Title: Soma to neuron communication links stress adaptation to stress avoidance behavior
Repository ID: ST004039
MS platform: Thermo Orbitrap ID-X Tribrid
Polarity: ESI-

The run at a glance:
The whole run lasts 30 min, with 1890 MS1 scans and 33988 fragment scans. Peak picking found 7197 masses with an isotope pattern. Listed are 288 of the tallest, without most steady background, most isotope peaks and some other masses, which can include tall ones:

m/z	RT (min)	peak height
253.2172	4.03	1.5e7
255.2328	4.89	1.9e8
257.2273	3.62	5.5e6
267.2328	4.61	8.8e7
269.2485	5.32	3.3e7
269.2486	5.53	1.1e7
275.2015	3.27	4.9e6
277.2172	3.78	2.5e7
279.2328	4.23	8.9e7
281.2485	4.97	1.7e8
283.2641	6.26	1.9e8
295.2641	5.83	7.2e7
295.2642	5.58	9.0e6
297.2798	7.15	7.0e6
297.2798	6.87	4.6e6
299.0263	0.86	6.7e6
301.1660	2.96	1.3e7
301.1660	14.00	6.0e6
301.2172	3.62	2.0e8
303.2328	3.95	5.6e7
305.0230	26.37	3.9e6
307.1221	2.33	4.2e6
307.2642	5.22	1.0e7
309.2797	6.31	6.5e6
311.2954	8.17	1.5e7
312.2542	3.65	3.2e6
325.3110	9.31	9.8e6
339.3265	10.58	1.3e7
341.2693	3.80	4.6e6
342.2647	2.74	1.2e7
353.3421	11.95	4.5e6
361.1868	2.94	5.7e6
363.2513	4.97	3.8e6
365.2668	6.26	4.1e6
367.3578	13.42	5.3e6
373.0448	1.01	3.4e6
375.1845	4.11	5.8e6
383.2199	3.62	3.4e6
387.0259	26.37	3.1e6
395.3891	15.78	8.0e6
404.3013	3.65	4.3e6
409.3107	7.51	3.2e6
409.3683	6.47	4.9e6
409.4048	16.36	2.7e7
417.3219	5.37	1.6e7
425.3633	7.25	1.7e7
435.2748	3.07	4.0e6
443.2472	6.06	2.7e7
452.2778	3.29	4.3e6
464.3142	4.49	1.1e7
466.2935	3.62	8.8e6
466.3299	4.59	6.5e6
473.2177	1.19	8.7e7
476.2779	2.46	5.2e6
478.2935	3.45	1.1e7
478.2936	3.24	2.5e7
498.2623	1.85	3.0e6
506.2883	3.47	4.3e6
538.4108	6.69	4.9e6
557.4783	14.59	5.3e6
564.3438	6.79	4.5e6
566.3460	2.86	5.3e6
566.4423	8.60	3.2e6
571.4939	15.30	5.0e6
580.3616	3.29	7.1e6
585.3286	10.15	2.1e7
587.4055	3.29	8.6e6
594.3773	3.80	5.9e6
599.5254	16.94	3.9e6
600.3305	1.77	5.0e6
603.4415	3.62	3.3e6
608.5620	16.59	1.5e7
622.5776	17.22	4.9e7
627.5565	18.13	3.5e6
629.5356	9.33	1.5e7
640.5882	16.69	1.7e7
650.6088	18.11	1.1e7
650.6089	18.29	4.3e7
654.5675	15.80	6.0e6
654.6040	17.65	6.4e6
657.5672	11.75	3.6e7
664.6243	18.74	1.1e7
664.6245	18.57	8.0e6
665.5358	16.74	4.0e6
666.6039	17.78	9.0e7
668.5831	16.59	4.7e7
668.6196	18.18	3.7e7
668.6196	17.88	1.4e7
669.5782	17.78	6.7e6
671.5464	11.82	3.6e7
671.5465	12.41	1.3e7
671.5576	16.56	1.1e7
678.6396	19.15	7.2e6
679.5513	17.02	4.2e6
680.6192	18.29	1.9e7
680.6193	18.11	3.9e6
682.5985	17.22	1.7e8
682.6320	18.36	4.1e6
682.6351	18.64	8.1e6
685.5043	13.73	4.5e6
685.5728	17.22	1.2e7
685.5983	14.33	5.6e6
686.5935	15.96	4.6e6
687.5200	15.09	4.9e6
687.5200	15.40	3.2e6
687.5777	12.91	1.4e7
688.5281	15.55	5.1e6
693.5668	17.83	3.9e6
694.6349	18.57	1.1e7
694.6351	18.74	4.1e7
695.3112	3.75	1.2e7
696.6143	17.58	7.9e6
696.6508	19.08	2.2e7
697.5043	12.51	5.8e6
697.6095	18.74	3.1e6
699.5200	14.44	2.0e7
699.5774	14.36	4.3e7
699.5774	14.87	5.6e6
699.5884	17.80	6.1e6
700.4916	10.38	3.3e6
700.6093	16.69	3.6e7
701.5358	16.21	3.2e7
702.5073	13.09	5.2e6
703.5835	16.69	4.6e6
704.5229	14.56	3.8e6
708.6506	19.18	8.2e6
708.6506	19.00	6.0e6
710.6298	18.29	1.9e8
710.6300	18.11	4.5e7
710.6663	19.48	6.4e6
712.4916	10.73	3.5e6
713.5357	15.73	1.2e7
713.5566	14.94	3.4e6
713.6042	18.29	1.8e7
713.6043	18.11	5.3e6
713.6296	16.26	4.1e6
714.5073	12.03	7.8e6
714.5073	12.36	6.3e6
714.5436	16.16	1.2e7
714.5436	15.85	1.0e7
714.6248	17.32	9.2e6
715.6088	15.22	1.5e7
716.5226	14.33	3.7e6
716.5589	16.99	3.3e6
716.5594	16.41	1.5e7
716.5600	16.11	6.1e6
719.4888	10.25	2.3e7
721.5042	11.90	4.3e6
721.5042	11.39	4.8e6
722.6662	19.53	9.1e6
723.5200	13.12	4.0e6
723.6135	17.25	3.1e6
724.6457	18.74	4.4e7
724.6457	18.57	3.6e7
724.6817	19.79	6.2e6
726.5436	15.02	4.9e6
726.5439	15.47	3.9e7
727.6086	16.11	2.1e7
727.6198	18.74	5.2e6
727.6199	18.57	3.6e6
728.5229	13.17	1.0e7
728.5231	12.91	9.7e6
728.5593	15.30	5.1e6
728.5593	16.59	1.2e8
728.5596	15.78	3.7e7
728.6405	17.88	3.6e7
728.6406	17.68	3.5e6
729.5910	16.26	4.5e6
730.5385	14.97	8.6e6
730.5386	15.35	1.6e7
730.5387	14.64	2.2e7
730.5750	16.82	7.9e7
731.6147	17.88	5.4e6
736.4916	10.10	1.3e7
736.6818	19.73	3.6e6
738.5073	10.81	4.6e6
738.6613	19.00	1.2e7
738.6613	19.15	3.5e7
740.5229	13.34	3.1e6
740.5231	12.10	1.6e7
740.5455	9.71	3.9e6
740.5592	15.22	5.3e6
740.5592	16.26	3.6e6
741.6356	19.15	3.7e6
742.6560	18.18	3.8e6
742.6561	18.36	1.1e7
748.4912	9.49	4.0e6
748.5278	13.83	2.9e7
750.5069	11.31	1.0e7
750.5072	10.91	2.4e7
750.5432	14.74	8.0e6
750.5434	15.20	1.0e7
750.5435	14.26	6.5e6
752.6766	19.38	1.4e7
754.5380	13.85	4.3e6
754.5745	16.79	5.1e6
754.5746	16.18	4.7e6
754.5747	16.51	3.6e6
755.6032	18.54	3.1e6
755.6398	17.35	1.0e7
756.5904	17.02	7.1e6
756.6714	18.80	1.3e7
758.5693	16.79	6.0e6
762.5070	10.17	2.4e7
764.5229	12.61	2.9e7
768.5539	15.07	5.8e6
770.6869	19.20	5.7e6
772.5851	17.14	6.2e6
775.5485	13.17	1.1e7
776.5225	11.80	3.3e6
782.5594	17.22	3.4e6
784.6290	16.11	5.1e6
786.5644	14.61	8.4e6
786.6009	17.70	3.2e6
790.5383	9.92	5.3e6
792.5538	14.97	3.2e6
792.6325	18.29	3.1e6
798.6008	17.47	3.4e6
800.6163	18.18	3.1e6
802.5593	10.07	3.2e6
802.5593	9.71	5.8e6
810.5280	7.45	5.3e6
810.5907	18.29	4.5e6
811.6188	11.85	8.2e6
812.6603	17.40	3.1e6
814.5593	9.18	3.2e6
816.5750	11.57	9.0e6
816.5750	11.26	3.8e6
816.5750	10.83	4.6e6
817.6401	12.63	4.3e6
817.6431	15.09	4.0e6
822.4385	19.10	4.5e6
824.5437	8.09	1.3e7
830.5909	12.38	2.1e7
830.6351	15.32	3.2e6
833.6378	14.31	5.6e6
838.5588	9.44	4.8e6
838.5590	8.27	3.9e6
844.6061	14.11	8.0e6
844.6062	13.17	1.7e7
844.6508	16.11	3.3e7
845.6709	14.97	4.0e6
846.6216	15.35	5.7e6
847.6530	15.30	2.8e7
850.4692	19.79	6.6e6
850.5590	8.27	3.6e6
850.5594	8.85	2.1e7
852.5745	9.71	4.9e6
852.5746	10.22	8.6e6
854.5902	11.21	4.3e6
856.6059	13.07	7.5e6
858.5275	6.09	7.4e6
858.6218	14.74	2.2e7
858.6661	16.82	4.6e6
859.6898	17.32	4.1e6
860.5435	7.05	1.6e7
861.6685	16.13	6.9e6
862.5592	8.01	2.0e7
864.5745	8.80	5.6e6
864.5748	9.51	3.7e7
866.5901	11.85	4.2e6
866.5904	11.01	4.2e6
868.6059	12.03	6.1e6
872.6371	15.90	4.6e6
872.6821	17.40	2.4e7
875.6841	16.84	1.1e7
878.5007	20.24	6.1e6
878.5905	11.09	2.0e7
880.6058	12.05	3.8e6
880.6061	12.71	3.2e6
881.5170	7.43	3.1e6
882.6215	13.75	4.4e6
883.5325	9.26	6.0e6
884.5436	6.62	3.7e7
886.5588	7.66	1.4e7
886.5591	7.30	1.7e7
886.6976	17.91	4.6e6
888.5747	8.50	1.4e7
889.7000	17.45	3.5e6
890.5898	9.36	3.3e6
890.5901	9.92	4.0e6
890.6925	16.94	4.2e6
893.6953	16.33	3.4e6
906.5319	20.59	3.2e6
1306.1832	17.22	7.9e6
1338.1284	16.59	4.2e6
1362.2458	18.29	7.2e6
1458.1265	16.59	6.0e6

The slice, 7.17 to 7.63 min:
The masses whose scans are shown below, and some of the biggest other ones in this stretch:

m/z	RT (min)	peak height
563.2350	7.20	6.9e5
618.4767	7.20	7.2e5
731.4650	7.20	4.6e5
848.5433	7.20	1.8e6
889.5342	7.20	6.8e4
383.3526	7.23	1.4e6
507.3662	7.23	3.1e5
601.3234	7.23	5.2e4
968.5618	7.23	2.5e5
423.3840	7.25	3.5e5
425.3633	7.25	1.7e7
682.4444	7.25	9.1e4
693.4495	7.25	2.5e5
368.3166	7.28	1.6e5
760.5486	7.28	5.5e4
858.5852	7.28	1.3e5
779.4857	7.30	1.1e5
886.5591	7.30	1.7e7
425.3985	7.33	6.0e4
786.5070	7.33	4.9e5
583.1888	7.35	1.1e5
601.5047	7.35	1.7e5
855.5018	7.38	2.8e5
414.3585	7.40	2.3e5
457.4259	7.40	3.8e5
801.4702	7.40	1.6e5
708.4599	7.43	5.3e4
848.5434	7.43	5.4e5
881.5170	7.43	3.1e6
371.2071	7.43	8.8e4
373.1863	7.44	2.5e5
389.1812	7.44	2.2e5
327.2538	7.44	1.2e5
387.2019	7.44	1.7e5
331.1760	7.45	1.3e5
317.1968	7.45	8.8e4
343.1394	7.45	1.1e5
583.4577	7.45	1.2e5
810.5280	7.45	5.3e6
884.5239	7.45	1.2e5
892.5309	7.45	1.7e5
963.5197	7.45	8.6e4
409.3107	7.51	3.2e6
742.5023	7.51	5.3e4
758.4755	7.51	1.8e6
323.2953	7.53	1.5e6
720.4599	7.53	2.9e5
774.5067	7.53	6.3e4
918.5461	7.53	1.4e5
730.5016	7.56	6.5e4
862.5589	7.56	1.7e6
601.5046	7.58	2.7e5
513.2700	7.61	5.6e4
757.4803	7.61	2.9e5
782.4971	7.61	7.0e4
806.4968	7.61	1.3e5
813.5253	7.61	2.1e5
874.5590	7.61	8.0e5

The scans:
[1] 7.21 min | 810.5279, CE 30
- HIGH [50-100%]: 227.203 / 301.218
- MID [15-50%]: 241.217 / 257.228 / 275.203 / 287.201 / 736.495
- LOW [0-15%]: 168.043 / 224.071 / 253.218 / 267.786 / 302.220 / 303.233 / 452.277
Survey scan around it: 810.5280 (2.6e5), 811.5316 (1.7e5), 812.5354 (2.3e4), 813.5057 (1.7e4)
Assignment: PC 34:5, C42H74NO8P, [M+CH3COO]-; phosphatidylcholine by its class-specific fragments.
Fragment ions:
168.043 C4H11NO4P-
227.203 C14H27O2-
241.217 C15H29O2-
257.228 C19H29-
287.201 C19H27O2-
301.218 C20H29O2-
303.233 C20H31O2-
452.277 C21H43NO7P-

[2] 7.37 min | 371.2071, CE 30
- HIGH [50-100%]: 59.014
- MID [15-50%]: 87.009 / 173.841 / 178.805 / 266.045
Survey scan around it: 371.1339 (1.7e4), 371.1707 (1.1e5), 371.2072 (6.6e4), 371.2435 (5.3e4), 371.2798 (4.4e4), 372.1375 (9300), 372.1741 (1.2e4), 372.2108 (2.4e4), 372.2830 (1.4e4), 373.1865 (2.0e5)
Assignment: The ion is C19H31O7-.
Fragment ions:
59.014 C2H3O2-
87.009 C3H3O3-

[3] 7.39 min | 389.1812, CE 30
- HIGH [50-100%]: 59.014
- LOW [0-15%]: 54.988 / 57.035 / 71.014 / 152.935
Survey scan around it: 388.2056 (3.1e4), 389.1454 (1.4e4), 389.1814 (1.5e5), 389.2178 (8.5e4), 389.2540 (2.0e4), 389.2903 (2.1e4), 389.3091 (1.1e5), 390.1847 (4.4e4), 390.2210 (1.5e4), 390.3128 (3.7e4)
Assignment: The ion is C18H29O9-.
Fragment ions:
57.035 C3H5O-
59.014 C2H3O2-
71.014 C3H3O2-

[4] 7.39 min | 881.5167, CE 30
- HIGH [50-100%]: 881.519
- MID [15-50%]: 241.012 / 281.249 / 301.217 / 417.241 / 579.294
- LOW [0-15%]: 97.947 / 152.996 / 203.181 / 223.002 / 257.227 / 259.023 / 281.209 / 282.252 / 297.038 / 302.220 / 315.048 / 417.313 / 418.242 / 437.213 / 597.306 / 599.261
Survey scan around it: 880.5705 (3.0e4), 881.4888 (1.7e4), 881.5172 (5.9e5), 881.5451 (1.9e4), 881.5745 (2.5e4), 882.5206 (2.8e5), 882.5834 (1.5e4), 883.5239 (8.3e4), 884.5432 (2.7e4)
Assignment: Fragments are those of a phosphatidylinositol. Mass fits PI 18:1_20:5, C47H79O13P, as [M-H]-. Double-bond positions are not determined.
Fragment ions:
152.996 C3H6O5P-
223.002 C6H8O7P-
241.012 C6H10O8P-
257.227 C19H29-
259.023 C6H12O9P-
281.249 C18H33O2-
297.038 C9H14O9P-
301.217 C20H29O2-
315.048 C9H16O10P-
417.241 C21H38O6P-
437.213 C30H29O3-
579.294 C27H48O11P-
599.261 C29H44O11P-
881.519 C47H78O13P- precursor

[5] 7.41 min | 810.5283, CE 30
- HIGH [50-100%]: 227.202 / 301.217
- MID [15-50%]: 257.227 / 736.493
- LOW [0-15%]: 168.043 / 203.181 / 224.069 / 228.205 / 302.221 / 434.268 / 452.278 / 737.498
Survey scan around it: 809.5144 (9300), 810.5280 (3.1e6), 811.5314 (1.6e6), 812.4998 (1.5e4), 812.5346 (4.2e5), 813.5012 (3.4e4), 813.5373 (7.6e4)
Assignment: Lipid: PC 14:0_20:5 (C42H74NO8P, [M+CH3COO]-).
Fragment ions:
168.043 C4H11NO4P-
224.069 C7H15NO5P-
227.202 C14H27O2-
257.227 C19H29-
301.217 C20H29O2-
452.278 C21H43NO7P-
736.493 C41H71NO8P- (C3H6O2 lost)

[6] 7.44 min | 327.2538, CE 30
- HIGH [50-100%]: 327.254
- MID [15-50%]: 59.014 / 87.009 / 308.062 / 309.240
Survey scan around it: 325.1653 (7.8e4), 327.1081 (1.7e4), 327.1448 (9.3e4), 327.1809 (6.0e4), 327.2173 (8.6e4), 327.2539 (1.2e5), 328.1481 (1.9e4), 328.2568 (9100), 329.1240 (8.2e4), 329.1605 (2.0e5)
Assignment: The ion is C19H35O4-.
Fragment ions:
59.014 C2H3O2-
87.009 C3H3O3-
327.254 C19H35O4- precursor

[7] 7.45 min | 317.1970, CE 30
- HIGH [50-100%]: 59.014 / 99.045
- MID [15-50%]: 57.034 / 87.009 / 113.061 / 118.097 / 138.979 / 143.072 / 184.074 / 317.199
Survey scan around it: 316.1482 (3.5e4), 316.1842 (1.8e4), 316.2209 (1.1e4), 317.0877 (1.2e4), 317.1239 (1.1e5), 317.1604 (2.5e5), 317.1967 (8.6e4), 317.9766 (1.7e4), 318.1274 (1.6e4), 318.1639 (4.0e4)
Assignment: The ion is C16H29O6-.
Fragment ions:
57.034 C3H5O-
59.014 C2H3O2-
87.009 C3H3O3-
99.045 C5H7O2-
113.061 C6H9O2-
143.072 C7H11O3- (C9H18O3 lost)
184.074 C9H12O4-•
317.199 C16H29O6- precursor

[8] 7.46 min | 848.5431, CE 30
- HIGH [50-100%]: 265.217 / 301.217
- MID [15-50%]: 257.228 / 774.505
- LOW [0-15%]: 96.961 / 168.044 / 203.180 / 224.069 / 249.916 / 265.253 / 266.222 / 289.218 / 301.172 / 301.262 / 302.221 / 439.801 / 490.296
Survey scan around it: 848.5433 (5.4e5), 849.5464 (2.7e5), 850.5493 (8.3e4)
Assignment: phosphatidylcholine; PC 17:2_20:5; C45H76NO8P; [M+CH3COO]-.
Fragment ions:
168.044 C4H11NO4P-
224.069 C7H15NO5P-
257.228 C19H29-
265.217 C17H29O2-
265.253 C18H33O-
301.217 C20H29O2-

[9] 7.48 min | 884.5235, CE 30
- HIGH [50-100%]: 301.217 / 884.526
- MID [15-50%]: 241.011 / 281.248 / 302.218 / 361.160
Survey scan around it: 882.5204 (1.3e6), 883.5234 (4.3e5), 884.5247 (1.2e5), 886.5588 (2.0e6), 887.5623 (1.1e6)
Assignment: Best ion formula, uncertain: C47H80ClNO10P-. Another ion of the same compound would help confirm this.
Fragment ions:
281.248 C18H33O2-
301.217 C20H29O2-
361.160 C27H21O-
884.526 C47H80ClNO10P- precursor

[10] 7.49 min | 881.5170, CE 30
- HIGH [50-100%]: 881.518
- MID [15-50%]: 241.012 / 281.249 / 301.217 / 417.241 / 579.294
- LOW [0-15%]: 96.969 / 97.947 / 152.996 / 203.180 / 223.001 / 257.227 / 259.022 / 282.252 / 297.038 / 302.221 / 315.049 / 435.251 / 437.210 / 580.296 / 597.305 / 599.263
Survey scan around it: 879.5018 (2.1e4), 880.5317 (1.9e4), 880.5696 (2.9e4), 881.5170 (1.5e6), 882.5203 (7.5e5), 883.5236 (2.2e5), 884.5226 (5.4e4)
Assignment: The fragments point to phosphatidylinositol: PI 18:1_20:5, C47H79O13P, [M-H]-.
Fragment ions:
152.996 C3H6O5P-
223.001 C6H8O7P-
241.012 C6H10O8P-
257.227 C19H29-
259.022 C6H12O9P-
281.249 C18H33O2-
297.038 C9H14O9P-
301.217 C20H29O2-
315.049 C9H16O10P-
417.241 C21H38O6P-
579.294 C27H48O11P-
597.305 C27H50O12P-
599.263 C29H44O11P-
881.518 C47H78O13P- precursor

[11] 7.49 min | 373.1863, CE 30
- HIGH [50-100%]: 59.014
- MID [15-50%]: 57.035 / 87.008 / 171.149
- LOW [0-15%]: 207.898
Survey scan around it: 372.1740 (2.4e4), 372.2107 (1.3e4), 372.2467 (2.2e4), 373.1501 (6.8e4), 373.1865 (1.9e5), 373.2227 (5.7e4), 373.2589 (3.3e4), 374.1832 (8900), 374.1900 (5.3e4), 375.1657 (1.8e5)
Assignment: The ion is C18H29O8-.
Fragment ions:
57.035 C3H5O-
59.014 C2H3O2-
87.008 C3H3O3-

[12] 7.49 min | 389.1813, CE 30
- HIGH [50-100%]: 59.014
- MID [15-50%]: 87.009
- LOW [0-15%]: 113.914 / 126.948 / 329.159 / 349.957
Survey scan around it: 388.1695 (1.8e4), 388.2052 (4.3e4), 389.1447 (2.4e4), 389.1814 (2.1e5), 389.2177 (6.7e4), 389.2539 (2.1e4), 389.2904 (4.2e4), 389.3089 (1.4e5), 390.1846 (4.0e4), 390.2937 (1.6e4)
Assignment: The ion is C18H29O9-.
Fragment ions:
59.014 C2H3O2-
87.009 C3H3O3-

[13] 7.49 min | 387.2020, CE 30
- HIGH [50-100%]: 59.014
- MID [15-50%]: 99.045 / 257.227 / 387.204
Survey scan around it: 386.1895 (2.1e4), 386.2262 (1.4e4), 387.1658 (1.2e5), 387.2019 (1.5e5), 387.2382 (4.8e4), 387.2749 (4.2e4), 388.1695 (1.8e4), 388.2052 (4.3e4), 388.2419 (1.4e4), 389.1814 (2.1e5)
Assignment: The ion is C19H31O8-.
Fragment ions:
59.014 C2H3O2-
99.045 C5H7O2-
387.204 C19H31O8- precursor

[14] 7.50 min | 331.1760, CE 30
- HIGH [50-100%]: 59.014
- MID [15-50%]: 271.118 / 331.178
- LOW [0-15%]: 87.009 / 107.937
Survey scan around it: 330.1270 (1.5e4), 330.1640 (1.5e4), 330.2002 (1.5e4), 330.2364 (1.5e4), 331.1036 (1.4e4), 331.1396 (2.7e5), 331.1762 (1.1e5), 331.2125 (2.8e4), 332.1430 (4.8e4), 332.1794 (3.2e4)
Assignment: The ion is C16H27O7-.
Fragment ions:
59.014 C2H3O2-
87.009 C3H3O3-
271.118 C13H19O6- (C3H8O lost)
331.178 C16H27O7- precursor

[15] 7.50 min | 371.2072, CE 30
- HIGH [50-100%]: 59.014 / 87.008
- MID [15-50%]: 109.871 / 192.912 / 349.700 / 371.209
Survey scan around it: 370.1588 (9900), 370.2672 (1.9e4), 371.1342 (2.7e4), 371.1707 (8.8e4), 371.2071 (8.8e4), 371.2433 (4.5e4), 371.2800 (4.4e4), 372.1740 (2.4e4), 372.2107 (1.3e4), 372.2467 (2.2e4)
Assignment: The ion is C19H31O7-.
Fragment ions:
59.014 C2H3O2-
87.008 C3H3O3-
371.209 C19H31O7- precursor

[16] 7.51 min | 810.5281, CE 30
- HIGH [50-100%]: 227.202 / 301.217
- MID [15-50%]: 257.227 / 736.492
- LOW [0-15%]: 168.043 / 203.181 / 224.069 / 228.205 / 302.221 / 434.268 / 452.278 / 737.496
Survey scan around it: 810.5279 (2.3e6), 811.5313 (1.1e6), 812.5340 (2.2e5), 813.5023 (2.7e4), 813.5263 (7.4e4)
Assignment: The fragments point to phosphatidylcholine: PC 14:0_20:5, C42H74NO8P, [M+CH3COO]-. Double-bond positions are not determined.
Fragment ions:
168.043 C4H11NO4P-
224.069 C7H15NO5P-
227.202 C14H27O2-
257.227 C19H29-
301.217 C20H29O2-
452.278 C21H43NO7P-
736.492 C41H71NO8P- (C3H6O2 lost)

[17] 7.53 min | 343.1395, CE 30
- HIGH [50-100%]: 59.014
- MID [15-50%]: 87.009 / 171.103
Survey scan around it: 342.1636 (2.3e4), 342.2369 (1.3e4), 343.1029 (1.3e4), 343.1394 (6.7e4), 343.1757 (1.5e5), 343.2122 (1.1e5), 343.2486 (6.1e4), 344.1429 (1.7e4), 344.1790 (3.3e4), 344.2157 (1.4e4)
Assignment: The ion is C16H23O8-.
Fragment ions:
59.014 C2H3O2-
87.009 C3H3O3-
171.103 C9H15O3- (C7H8O5 lost)

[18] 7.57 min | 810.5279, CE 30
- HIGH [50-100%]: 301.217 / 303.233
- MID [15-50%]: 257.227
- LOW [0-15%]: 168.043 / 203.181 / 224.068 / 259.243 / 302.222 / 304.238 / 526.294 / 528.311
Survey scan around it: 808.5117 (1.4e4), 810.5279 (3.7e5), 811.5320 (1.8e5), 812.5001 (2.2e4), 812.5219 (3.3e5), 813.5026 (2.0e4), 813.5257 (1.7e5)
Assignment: Best ion formula, uncertain: C44H77NO10P-.
Fragment ions:
168.043 C4H11NO4P-
257.227 C19H29-
259.243 C19H31-
301.217 C20H29O2-
303.233 C20H31O2-

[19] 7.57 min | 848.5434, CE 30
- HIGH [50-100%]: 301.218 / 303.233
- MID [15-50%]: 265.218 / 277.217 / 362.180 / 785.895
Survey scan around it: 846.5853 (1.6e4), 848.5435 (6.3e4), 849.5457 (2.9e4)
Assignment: Lipid PC 38:7 (C46H78NO8P, [M+HCOO]-); chains and positions are not fixed.
Fragment ions:
265.218 C17H29O2-
277.217 C18H29O2-
301.218 C20H29O2-
303.233 C20H31O2-

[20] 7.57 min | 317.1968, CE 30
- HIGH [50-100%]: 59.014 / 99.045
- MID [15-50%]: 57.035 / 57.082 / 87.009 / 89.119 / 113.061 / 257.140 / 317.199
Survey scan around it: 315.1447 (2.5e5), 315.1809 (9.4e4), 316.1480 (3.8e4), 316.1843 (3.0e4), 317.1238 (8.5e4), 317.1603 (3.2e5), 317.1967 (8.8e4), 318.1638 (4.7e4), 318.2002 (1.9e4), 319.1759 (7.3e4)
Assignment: The ion is C16H29O6-.
Fragment ions:
57.035 C3H5O-
59.014 C2H3O2-
87.009 C3H3O3-
99.045 C5H7O2-
113.061 C6H9O2-
257.140 C13H21O5- (C3H8O lost)
317.199 C16H29O6- precursor

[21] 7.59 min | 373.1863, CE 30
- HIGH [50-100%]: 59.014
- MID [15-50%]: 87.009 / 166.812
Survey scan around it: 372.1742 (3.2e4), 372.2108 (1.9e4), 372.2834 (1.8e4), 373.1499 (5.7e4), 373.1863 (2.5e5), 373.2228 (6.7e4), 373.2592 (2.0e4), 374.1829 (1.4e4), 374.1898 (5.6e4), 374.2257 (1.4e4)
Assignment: The ion is C18H29O8-. A better scan would help confirm this.
Fragment ions:
59.014 C2H3O2-
87.009 C3H3O3-

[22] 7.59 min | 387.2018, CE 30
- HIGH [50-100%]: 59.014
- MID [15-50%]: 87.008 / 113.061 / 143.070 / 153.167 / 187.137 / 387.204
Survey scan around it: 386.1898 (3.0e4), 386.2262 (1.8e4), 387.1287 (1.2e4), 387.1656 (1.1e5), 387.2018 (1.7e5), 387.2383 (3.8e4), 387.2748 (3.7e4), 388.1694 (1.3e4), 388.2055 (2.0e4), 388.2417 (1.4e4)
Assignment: The ion is C19H31O8-.
Fragment ions:
59.014 C2H3O2-
87.008 C3H3O3-
113.061 C6H9O2-
387.204 C19H31O8- precursor

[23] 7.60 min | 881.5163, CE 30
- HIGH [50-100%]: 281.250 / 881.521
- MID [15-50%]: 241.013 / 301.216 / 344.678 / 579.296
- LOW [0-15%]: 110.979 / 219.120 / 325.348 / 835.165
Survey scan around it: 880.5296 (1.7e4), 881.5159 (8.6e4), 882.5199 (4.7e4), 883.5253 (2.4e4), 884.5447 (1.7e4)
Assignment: Fragments are those of a phosphatidylinositol. Mass fits PI 18:1_20:5, C47H79O13P, as [M-H]-.
Fragment ions:
241.013 C6H10O8P-
301.216 C20H29O2-
325.348 C22H45O-
881.521 C47H78O13P- precursor

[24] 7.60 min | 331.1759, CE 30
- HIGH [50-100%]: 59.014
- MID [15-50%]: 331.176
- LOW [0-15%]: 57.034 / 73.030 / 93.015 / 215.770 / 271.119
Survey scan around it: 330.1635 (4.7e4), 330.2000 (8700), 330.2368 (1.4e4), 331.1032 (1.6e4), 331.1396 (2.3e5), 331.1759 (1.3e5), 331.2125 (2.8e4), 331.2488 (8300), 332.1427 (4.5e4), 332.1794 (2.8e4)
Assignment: The ion is C16H27O7-.
Fragment ions:
57.034 C3H5O-
59.014 C2H3O2-
73.030 C3H5O2-
271.119 C13H19O6- (C3H8O lost)
331.176 C16H27O7- precursor

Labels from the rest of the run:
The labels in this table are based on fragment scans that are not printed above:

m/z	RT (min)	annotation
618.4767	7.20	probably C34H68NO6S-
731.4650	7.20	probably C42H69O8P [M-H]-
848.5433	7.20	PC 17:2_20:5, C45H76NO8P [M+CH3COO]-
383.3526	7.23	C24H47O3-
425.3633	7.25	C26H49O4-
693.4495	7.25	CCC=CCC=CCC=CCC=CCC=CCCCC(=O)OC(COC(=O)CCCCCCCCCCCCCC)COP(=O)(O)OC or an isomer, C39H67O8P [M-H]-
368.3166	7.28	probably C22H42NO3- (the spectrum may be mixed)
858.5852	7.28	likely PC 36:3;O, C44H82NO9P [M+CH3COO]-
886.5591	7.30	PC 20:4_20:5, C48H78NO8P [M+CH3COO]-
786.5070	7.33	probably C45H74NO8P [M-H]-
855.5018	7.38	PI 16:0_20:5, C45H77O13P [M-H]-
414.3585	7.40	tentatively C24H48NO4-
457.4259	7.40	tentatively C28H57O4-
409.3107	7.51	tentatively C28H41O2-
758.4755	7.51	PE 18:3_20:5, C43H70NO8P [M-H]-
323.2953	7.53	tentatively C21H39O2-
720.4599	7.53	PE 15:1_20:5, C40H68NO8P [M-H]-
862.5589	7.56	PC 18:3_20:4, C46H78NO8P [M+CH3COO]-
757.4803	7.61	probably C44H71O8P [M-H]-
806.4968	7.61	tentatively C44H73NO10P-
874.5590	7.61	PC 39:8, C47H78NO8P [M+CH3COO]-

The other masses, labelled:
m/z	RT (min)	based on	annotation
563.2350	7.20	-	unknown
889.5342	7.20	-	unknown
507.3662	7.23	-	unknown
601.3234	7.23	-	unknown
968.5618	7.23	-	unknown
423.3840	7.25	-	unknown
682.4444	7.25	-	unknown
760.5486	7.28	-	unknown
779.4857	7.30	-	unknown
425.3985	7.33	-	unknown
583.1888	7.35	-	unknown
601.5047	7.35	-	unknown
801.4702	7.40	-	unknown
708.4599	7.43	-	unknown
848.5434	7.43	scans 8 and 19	PC 17:2_20:5, C45H76NO8P [M+CH3COO]-
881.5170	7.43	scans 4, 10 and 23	PI 18:1_20:5, C47H79O13P [M-H]-
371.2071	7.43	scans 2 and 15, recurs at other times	C19H31O7- (perhaps background, or a peak's tail)
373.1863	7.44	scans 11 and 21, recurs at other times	C18H29O8- (perhaps background, or a peak's tail)
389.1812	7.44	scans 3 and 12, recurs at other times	C18H29O9- (perhaps background, or a peak's tail)
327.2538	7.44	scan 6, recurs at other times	C19H35O4- (perhaps background, or a peak's tail)
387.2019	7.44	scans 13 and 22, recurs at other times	C19H31O8- (perhaps background, or a peak's tail)
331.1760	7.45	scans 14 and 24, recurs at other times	C16H27O7- (perhaps background, or a peak's tail)
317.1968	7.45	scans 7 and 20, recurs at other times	C16H29O6- (perhaps background, or a peak's tail)
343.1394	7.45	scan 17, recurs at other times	C16H23O8- (perhaps background, or a peak's tail)
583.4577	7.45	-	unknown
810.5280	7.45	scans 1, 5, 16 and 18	PC 34:5, C42H74NO8P [M+CH3COO]-
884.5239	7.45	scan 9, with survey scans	probably an isotope peak of 881.5170, and not the ion that its scan alone suggests
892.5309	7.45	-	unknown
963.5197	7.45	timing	probably [M-H+CH3COONa]- of the molecule that gives 881.5170 (PI 18:1_20:5)
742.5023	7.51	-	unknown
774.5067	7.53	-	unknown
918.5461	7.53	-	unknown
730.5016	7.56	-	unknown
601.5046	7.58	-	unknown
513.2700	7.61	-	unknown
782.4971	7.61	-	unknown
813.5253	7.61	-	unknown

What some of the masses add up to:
- At 7.43 min, 2 masses probably come from one molecule, PI 18:1_20:5 (C47H79O13P): 881.5170 [M-H]- and 963.5197 [M-H+CH3COONa]-.